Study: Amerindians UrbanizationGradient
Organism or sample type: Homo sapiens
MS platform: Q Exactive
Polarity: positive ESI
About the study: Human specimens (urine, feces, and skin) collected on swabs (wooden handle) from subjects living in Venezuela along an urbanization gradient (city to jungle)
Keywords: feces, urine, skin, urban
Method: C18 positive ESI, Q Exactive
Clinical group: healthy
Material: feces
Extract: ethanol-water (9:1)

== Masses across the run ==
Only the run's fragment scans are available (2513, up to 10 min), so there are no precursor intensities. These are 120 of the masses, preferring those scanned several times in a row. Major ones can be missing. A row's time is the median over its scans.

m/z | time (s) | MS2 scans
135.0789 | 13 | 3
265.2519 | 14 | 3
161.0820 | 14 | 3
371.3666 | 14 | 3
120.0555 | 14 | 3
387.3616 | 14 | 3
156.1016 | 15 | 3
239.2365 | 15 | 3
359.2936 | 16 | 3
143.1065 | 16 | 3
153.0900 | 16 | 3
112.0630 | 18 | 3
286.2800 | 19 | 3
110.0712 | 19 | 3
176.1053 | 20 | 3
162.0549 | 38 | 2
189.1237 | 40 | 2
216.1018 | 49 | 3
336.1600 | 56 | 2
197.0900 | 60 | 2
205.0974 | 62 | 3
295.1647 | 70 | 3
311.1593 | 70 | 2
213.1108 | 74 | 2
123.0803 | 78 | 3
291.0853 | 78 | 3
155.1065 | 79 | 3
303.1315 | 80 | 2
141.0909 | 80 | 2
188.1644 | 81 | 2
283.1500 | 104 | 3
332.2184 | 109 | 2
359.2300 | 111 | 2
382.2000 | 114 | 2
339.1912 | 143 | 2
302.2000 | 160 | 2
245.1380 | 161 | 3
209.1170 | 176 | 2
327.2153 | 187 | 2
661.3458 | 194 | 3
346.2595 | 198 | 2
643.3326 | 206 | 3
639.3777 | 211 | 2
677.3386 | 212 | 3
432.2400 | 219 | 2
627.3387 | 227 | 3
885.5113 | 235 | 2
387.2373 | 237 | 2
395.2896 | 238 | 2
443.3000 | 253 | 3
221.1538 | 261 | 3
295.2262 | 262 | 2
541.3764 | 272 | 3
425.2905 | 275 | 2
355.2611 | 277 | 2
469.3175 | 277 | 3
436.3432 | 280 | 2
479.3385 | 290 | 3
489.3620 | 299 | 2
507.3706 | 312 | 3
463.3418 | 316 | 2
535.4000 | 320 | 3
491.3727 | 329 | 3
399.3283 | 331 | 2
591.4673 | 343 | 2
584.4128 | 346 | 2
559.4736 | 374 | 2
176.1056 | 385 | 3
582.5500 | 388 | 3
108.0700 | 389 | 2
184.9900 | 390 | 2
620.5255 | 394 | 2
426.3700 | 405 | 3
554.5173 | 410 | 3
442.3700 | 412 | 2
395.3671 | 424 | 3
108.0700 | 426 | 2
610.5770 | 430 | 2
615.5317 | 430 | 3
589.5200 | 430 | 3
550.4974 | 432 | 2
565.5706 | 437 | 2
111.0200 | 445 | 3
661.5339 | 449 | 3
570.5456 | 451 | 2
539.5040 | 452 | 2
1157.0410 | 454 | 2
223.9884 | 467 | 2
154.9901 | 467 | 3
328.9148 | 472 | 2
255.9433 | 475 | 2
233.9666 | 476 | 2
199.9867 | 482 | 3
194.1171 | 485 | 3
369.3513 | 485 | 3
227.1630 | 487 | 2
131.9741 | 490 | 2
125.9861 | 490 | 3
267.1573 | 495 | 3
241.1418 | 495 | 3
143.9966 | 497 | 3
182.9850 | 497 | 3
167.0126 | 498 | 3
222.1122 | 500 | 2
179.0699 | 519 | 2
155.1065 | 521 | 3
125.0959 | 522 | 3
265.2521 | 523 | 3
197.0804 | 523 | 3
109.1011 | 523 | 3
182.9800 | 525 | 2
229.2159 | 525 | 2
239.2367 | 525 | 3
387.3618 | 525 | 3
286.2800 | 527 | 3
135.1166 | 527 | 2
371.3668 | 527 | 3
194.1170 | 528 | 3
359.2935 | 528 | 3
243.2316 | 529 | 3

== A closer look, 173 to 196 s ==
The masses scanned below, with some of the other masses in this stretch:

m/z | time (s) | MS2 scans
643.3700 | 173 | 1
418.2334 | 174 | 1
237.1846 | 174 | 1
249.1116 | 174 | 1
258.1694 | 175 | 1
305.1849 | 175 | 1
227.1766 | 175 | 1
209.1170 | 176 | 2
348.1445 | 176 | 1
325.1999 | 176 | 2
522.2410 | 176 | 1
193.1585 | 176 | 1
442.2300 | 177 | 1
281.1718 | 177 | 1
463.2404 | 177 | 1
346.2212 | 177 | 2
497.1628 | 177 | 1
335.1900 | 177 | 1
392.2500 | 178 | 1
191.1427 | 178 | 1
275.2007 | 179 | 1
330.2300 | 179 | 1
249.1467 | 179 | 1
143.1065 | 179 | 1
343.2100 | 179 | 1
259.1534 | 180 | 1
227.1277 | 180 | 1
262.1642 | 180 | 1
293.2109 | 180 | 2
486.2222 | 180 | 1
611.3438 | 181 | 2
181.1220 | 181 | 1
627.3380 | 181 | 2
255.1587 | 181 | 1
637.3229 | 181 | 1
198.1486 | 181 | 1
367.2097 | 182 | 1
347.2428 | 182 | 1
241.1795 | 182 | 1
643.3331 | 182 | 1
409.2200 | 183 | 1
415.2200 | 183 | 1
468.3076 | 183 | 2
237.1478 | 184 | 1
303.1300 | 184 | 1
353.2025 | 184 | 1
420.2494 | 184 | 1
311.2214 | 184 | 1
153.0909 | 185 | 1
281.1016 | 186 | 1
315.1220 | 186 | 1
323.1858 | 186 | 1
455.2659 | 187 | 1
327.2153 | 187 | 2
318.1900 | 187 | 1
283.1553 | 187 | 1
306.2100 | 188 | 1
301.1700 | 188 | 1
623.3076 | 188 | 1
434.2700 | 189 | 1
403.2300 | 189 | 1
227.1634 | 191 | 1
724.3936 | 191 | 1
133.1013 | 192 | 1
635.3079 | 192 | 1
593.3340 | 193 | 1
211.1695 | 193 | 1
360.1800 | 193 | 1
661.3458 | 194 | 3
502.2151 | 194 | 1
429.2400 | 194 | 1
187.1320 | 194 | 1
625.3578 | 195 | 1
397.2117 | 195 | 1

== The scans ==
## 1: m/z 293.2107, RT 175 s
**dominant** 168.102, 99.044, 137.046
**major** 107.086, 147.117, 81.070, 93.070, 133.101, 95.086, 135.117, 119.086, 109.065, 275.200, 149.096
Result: Likely formula C18H28O3 ([M+H]+, ion C18H29O3+). (p = 0.80).
Peaks:
- 275.200 C18H27O2+ (loss of H2O)
- 149.096 C10H13O+
- 147.117 C11H15+
- 119.086 C9H11+
- 109.065 C7H9O+
- 107.086 C8H11+
- 99.044 C5H7O2+
- 95.086 C7H11+
- 93.070 C7H9+
- 81.070 C6H9+

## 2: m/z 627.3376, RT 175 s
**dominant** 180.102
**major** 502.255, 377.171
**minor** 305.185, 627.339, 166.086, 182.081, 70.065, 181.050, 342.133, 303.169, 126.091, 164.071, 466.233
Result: Likely formula C33H46N4O8 ([M+H]+, ion C33H47N4O8+). (p = 0.87). Likely class: Tetrapyrroles and derivatives.
Peaks:
- 627.339 C33H47N4O8+ precursor
- 502.255 C26H36N3O7+
- 466.233 C26H32N3O5+
- 377.171 C19H25N2O6+
- 342.133 C19H20NO5+
- 305.185 C17H25N2O3+
- 303.169 C17H23N2O3+
- 182.081 C9H12NO3+
- 180.102 C10H14NO2+
- 166.086 C9H12NO2+
- 164.071 C9H10NO2+
- 126.091 C7H12NO+
- 70.065 C4H8N+

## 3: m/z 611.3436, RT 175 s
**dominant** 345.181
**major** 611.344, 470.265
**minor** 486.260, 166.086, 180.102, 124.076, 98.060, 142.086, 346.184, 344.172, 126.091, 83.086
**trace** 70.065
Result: Likely formula C33H46N4O7 ([M+H]+, ion C33H47N4O7+). (p = 0.88). Likely class: Tetrapyrroles and derivatives.
Peaks:
- 611.344 C33H47N4O7+ precursor
- 486.260 C26H36N3O6+
- 470.265 C26H36N3O5+
- 345.181 C19H25N2O4+
- 344.172 C16H26NO7+
- 180.102 C10H14NO2+
- 166.086 C9H12NO2+
- 142.086 C7H12NO2+
- 126.091 C7H12NO+
- 124.076 C7H10NO+
- 98.060 C5H8NO+
- 83.086 C6H11+
- 70.065 C4H8N+
Structure candidates for C33H46N4O7 [M+H]+, most likely first:
- CCC1C(C=C2NC(Cc3[nH]c(CC4NC(=O)C(C(C)O)=C4C)c(C)c3CCC(=O)O)=C(CCC(=O)O)C2C)NC(=O)C1C (9%)
- CCC1C(CC2=NC(Cc3[nH]c(CC4NC(=O)C(CCO)=C4C)c(C)c3CCC(=O)O)C(CCC(=O)O)=C2C)NC(=O)C1C (in silico) (7%)
- CCC1=C(C)C(Cc2[nH]c(Cc3[nH]c(CC4NC(=O)C(C)C4CCO)c(C)c3CCC(=O)O)c(CCC(=O)O)c2C)NC1=O (in silico) (4%)
- other (80%)

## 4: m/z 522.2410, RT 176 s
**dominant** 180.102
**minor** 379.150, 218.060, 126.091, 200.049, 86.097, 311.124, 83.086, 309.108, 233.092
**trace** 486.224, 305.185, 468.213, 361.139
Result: Small ions: 86.097 C5H12N+, 83.086 C6H11+.

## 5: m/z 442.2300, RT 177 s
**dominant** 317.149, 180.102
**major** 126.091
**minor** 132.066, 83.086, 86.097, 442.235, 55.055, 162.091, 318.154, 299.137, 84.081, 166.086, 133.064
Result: Best ion formula, uncertain: C24H32N3O5+. (p = 0.81).
Peaks:
- 442.235 C24H32N3O5+ precursor
- 317.149 C17H21N2O4+
- 299.137 C17H19N2O3+
- 180.102 C10H14NO2+
- 166.086 C9H12NO2+
- 162.091 C10H12NO+
- 133.064 C9H9O+
- 132.066 C5H10NO3+
- 126.091 C7H12NO+
- 86.097 C5H12N+
- 84.081 C5H10N+
- 83.086 C6H11+
- 55.055 C4H7+

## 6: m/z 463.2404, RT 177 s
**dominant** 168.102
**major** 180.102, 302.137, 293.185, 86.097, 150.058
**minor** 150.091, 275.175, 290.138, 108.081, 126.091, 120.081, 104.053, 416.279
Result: Small ions: 120.081 C8H10N+, 108.081 C7H10N+, 86.097 C5H12N+. Commonly read as 120.081 (phenylalanine immonium), 86.097 (leucine or isoleucine immonium), though other structures fit.

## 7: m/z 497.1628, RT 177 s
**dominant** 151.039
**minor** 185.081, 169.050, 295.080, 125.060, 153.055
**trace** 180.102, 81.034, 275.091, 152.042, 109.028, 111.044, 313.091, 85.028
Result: [M+H]+ of C23H28O12; a weak lead is COc1cc(C(=O)OCC2OC(Oc3cc(OC)c(OC)c(OC)c3)C(O)C(O)C2O)ccc1O or something close to it. (p = 0.53). Likely class: Tannins.
Peaks:
- 295.080 C14H15O7+
- 185.081 C9H13O4+
- 169.050 C8H9O4+
- 153.055 C8H9O3+
- 151.039 C8H7O3+
- 125.060 C7H9O2+

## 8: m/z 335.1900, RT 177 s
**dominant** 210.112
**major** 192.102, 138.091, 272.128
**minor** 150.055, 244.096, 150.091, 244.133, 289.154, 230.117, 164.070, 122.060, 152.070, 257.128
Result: Likely calcium adduct ion: CaC15H34NO2Cl+. (p = 0.56)

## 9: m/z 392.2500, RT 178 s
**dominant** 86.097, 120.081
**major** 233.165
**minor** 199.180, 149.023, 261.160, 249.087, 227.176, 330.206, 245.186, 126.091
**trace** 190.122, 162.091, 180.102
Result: Small ions: 120.081 C8H10N+, 86.097 C5H12N+. Commonly read as 120.081 (phenylalanine immonium), 86.097 (leucine or isoleucine immonium), though other structures fit.

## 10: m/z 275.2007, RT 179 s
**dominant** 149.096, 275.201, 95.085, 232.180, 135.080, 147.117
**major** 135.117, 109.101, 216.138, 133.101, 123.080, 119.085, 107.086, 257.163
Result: Small ions: 147.117 C11H15+, 119.085 C9H11+, 109.101 C8H13+, 107.086 C8H11+, 95.085 C7H11+.

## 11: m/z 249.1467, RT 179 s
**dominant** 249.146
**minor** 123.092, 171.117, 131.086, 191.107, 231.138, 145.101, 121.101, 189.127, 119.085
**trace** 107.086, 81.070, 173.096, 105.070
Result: Neutral losses: H2O to 231.138. Small ions: 171.117 C13H15+, 145.101 C11H13+, 131.086 C10H11+, 119.085 C9H11+, 107.086 C8H11+, 105.070 C8H9+, 81.070 C6H9+.

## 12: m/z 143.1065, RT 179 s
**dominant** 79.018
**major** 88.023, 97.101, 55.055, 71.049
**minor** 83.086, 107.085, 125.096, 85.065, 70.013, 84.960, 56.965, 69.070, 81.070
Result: Likely formula C8H14O2 ([M+H]+, ion C8H15O2+). Much of the strong signal is not assigned to this ion.

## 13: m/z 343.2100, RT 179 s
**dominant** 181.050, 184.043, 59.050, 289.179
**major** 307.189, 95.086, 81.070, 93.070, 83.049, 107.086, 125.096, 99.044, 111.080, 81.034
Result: Neutral losses: 2 H2O to 307.189, 3 H2O to 289.179. Small ions: 107.086 C8H11+, 95.086 C7H11+, 93.070 C7H9+, 81.070 C6H9+, 59.050 C3H7O+.

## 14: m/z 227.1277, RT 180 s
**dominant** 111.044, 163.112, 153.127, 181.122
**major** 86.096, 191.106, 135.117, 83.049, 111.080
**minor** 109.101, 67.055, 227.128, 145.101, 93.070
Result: Neutral losses: 2 H2O to 191.106, CH2O2 to 181.122, CH2O2 + H2O to 163.112, C2H2O3 to 153.127. Small ions: 109.101 C8H13+, 93.070 C7H9+, 86.096 C5H12N+, 67.055 C5H7+. Commonly read as 86.096 (leucine or isoleucine immonium), though other structures fit.

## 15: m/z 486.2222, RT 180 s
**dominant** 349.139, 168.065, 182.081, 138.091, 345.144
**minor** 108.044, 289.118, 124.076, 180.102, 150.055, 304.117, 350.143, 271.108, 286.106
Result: Tentative formulas, best first: C23H37NO8P+ 0.09.

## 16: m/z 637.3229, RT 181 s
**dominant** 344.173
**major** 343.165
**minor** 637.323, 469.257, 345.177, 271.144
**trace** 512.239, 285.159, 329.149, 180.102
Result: Likely formula C17H22N2O4 ([2M+H]+, ion C34H45N4O8+). Another ion of the same compound would help confirm this. (p = 0.82).
Peaks:
- 637.323 C34H45N4O8+ precursor
- 512.239 C27H34N3O7+
- 343.165 C19H23N2O4+
- 271.144 C16H19N2O2+

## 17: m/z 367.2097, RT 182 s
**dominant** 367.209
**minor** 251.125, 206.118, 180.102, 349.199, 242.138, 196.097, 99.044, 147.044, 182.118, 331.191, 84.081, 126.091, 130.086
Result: Neutral losses: H2O to 349.199. Small ions: 84.081 C5H10N+. Commonly read as 84.081 (lysine or pipecolate immonium), though other structures fit. Tentative formulas, best first: C15H31N2O8+ 0.08.

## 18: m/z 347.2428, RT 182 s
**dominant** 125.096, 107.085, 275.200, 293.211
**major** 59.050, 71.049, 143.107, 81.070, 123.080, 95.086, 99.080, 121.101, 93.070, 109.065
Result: Likely formula C18H34O6 ([M+H]+, ion C18H35O6+). (p = 0.88).
Peaks:
- 293.211 C18H29O3+ (loss of 3 H2O)
- 275.200 C18H27O2+
- 143.107 C8H15O2+
- 125.096 C8H13O+
- 123.080 C8H11O+
- 109.065 C7H9O+
- 107.085 C8H11+
- 99.080 C6H11O+
- 95.086 C7H11+
- 93.070 C7H9+
- 81.070 C6H9+
- 71.049 C4H7O+
- 59.050 C3H7O+

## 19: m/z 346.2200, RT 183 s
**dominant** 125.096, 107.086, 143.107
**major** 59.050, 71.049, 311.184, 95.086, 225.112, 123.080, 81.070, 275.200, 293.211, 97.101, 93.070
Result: Best ion formula, uncertain: C17H32NO6+. (p = 0.88).
Peaks:
- 311.184 C17H27O5+ (loss of H2O + NH3)
- 143.107 C8H15O2+
- 125.096 C8H13O+
- 123.080 C8H11O+
- 107.086 C8H11+
- 97.101 C7H13+
- 95.086 C7H11+
- 93.070 C7H9+
- 81.070 C6H9+
- 71.049 C4H7O+
- 59.050 C3H7O+

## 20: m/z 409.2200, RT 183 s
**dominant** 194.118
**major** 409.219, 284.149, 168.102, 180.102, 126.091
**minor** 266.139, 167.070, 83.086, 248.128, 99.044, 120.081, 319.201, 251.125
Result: Small ions: 120.081 C8H10N+, 83.086 C6H11+.

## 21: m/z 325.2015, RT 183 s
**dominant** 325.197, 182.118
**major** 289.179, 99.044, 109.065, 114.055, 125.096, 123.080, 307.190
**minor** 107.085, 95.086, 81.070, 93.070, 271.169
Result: Neutral losses: H2O to 307.190, 2 H2O to 289.179, 3 H2O to 271.169. Small ions: 114.055 C5H8NO2+, 107.085 C8H11+, 95.086 C7H11+, 93.070 C7H9+, 81.070 C6H9+.

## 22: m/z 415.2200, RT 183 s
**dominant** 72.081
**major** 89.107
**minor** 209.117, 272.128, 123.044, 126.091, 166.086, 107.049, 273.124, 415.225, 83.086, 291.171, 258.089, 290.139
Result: Small ions: 89.107 C4H13N2+, 83.086 C6H11+, 72.081 C4H10N+.

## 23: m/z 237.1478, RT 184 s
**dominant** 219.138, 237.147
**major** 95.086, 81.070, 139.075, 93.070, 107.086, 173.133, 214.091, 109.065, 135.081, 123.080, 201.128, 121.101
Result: Neutral losses: H2O to 219.138, 2 H2O to 201.128, CH2O2 + H2O to 173.133. Small ions: 173.133 C13H17+, 107.086 C8H11+, 95.086 C7H11+, 93.070 C7H9+, 81.070 C6H9+.

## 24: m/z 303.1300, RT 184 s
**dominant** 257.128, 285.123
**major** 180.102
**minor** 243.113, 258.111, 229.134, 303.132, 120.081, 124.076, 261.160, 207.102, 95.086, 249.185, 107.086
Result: Neutral losses: CH3NO to 258.111. Small ions: 120.081 C8H10N+, 107.086 C8H11+, 95.086 C7H11+. Commonly read as 120.081 (phenylalanine immonium), though other structures fit.

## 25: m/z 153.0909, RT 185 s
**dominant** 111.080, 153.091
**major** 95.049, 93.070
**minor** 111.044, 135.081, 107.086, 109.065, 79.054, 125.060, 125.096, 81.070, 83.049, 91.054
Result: Composition C9H13O2+; not identified further. (p = 1.00).
Peaks:
- 153.091 C9H13O2+ precursor
- 135.081 C9H11O+ (loss of H2O)
- 125.096 C8H13O+ (loss of CO)
- 125.060 C7H9O2+ (loss of C2H4)
- 111.080 C7H11O+ (loss of C2H2O)
- 111.044 C6H7O2+ (loss of C3H6)
- 109.065 C7H9O+ (loss of C2H4O)
- 107.086 C8H11+ (loss of CH2O2)
- 95.049 C6H7O+ (loss of C3H6O)
- 93.070 C7H9+ (loss of C2H4O2)
- 91.054 C7H7+ (loss of C2H6O2)
- 83.049 C5H7O+ (loss of C4H6O)
- 81.070 C6H9+ (loss of C3H4O2)
- 79.054 C6H7+ (loss of C3H6O2)

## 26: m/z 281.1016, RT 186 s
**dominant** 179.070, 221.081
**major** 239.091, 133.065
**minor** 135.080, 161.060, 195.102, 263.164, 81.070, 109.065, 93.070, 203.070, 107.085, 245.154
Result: Likely formula C14H16O6 ([M+H]+, ion C14H17O6+). (p = 0.83).
Peaks:
- 239.091 C12H15O5+ (loss of C2H2O)
- 221.081 C12H13O4+ (loss of C2H4O2)
- 203.070 C12H11O3+ (loss of C2H6O3)
- 195.102 C11H15O3+ (loss of C3H2O3)
- 179.070 C10H11O3+
- 161.060 C10H9O2+
- 135.080 C9H11O+
- 133.065 C9H9O+
- 109.065 C7H9O+
- 107.085 C8H11+
- 93.070 C7H9+
- 81.070 C6H9+

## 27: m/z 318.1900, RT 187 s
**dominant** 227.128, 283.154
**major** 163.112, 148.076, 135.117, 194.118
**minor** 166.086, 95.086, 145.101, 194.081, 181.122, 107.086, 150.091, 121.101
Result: Composition C15H28NO6+; not identified further. (p = 0.98).
Peaks:
- 283.154 C15H23O5+ (loss of H2O + NH3)
- 227.128 C12H19O4+ (loss of C3H9NO2)
- 181.122 C11H17O2+
- 166.086 C9H12NO2+
- 163.112 C11H15O+
- 150.091 C9H12NO+
- 145.101 C11H13+
- 107.086 C8H11+
- 95.086 C7H11+

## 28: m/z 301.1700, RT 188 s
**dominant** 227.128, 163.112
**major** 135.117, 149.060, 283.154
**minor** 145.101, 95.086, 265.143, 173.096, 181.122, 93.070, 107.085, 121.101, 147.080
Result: Small ions: 145.101 C11H13+, 107.085 C8H11+, 95.086 C7H11+, 93.070 C7H9+.

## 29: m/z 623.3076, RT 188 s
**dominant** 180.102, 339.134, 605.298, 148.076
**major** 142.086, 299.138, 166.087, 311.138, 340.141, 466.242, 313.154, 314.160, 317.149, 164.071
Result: Likely formula C33H42N4O8 ([M+H]+, ion C33H43N4O8+). (p = 0.88). Likely class: Tetrapyrroles and derivatives.
Peaks:
- 605.298 C33H41N4O7+ (loss of H2O)
- 466.242 C24H36NO8+
- 340.141 C16H22NO7+
- 339.134 C19H19N2O4+
- 317.149 C17H21N2O4+
- 314.160 C15H24NO6+
- 313.154 C18H21N2O3+
- 311.138 C18H19N2O3+
- 299.138 C17H19N2O3+
- 180.102 C10H14NO2+
- 166.087 C9H12NO2+
- 164.071 C9H10NO2+
- 148.076 C9H10NO+
- 142.086 C7H12NO2+

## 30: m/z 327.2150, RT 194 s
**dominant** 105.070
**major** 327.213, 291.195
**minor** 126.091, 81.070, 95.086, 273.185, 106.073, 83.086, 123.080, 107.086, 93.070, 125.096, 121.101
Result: Likely formula C18H30O5 ([M+H]+, ion C18H31O5+). (p = 0.76).
Peaks:
- 327.213 C18H31O5+ precursor
- 291.195 C18H27O3+ (loss of 2 H2O)
- 273.185 C18H25O2+ (loss of 3 H2O)
- 125.096 C8H13O+
- 123.080 C8H11O+
- 107.086 C8H11+
- 105.070 C8H9+
- 95.086 C7H11+
- 93.070 C7H9+
- 83.086 C6H11+
- 81.070 C6H9+

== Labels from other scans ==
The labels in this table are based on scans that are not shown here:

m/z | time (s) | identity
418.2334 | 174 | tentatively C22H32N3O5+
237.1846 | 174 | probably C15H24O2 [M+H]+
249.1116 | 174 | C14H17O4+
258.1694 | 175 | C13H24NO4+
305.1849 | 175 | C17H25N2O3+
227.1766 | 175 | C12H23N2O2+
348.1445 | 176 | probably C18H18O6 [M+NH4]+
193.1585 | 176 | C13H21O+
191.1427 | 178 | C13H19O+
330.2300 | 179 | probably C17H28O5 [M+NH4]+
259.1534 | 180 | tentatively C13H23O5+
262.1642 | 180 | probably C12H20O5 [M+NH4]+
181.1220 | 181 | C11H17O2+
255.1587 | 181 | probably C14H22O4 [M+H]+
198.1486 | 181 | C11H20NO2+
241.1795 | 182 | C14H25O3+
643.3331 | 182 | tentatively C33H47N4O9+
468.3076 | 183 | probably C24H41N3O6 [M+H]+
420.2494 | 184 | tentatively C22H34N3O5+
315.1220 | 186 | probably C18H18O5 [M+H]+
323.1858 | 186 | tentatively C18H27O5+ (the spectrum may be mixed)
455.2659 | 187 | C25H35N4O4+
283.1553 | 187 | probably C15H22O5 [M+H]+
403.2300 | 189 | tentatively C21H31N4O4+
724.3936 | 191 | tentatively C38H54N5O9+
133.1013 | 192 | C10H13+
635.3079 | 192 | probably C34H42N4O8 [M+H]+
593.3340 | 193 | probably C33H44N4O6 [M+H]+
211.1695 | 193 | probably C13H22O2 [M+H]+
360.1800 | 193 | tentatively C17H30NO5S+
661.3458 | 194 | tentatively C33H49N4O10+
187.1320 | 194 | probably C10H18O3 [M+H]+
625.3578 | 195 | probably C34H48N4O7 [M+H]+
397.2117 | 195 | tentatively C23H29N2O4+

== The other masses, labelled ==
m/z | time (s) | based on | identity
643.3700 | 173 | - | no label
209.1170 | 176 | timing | probably [M+H-2H2O]+ of the molecule that gives 262.1642 (C12H20O5)
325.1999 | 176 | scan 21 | no label
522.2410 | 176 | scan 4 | no label
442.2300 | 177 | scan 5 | tentatively C24H32N3O5+
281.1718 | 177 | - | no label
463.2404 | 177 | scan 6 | no label
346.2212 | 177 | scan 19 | tentatively C17H32NO6+
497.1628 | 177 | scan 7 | tentatively COc1cc(C(=O)OCC2OC(Oc3cc(OC)c(OC)c(OC)c3)C(O)C(O)C2O)ccc1O or an isomer, C23H28O12 [M+H]+
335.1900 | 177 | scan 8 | probably a calcium adduct ion
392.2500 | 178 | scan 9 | no label
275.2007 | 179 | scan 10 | no label
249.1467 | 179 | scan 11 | no label
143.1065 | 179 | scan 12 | probably C8H14O2 [M+H]+ (the spectrum may be mixed)
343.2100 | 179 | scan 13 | no label
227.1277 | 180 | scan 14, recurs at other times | no label (perhaps background, or a peak's tail)
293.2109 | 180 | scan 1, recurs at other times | probably C18H28O3 [M+H]+ (perhaps background, or a peak's tail)
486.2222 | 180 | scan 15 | no label
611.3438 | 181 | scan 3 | probably C33H46N4O7 [M+H]+
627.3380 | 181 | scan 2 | probably C33H46N4O8 [M+H]+
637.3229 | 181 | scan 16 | probably C17H22N2O4 [2M+H]+
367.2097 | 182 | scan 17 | no label
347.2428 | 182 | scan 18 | probably C18H34O6 [M+H]+
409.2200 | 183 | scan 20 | no label
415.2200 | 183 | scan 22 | no label
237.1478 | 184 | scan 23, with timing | probably [M+H-H2O]+ of the molecule that gives 255.1587 (C14H22O4)
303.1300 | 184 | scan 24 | no label
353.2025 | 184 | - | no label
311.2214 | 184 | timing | probably [M+H-2H2O]+ of the molecule that gives 347.2428 (C18H34O6)
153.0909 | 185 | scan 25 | C9H13O2+
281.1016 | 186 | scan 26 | probably C14H16O6 [M+H]+
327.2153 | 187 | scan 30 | probably C18H30O5 [M+H]+
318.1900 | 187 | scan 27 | C15H28NO6+
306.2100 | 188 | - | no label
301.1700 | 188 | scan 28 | no label
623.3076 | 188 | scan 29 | probably C33H42N4O8 [M+H]+
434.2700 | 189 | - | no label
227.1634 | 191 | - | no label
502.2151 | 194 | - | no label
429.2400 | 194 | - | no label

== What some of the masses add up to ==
- At 180 s, 2 masses probably come from one molecule, C12H20O5: 262.1642 [M+NH4]+ and 209.1170 [M+H-2H2O]+.
- At 181 s, 2 masses probably come from one molecule, C14H22O4: 255.1587 [M+H]+ and 237.1478 [M+H-H2O]+.
- At 182 s, 2 masses probably come from one molecule, C18H34O6: 347.2428 [M+H]+ and 311.2214 [M+H-2H2O]+.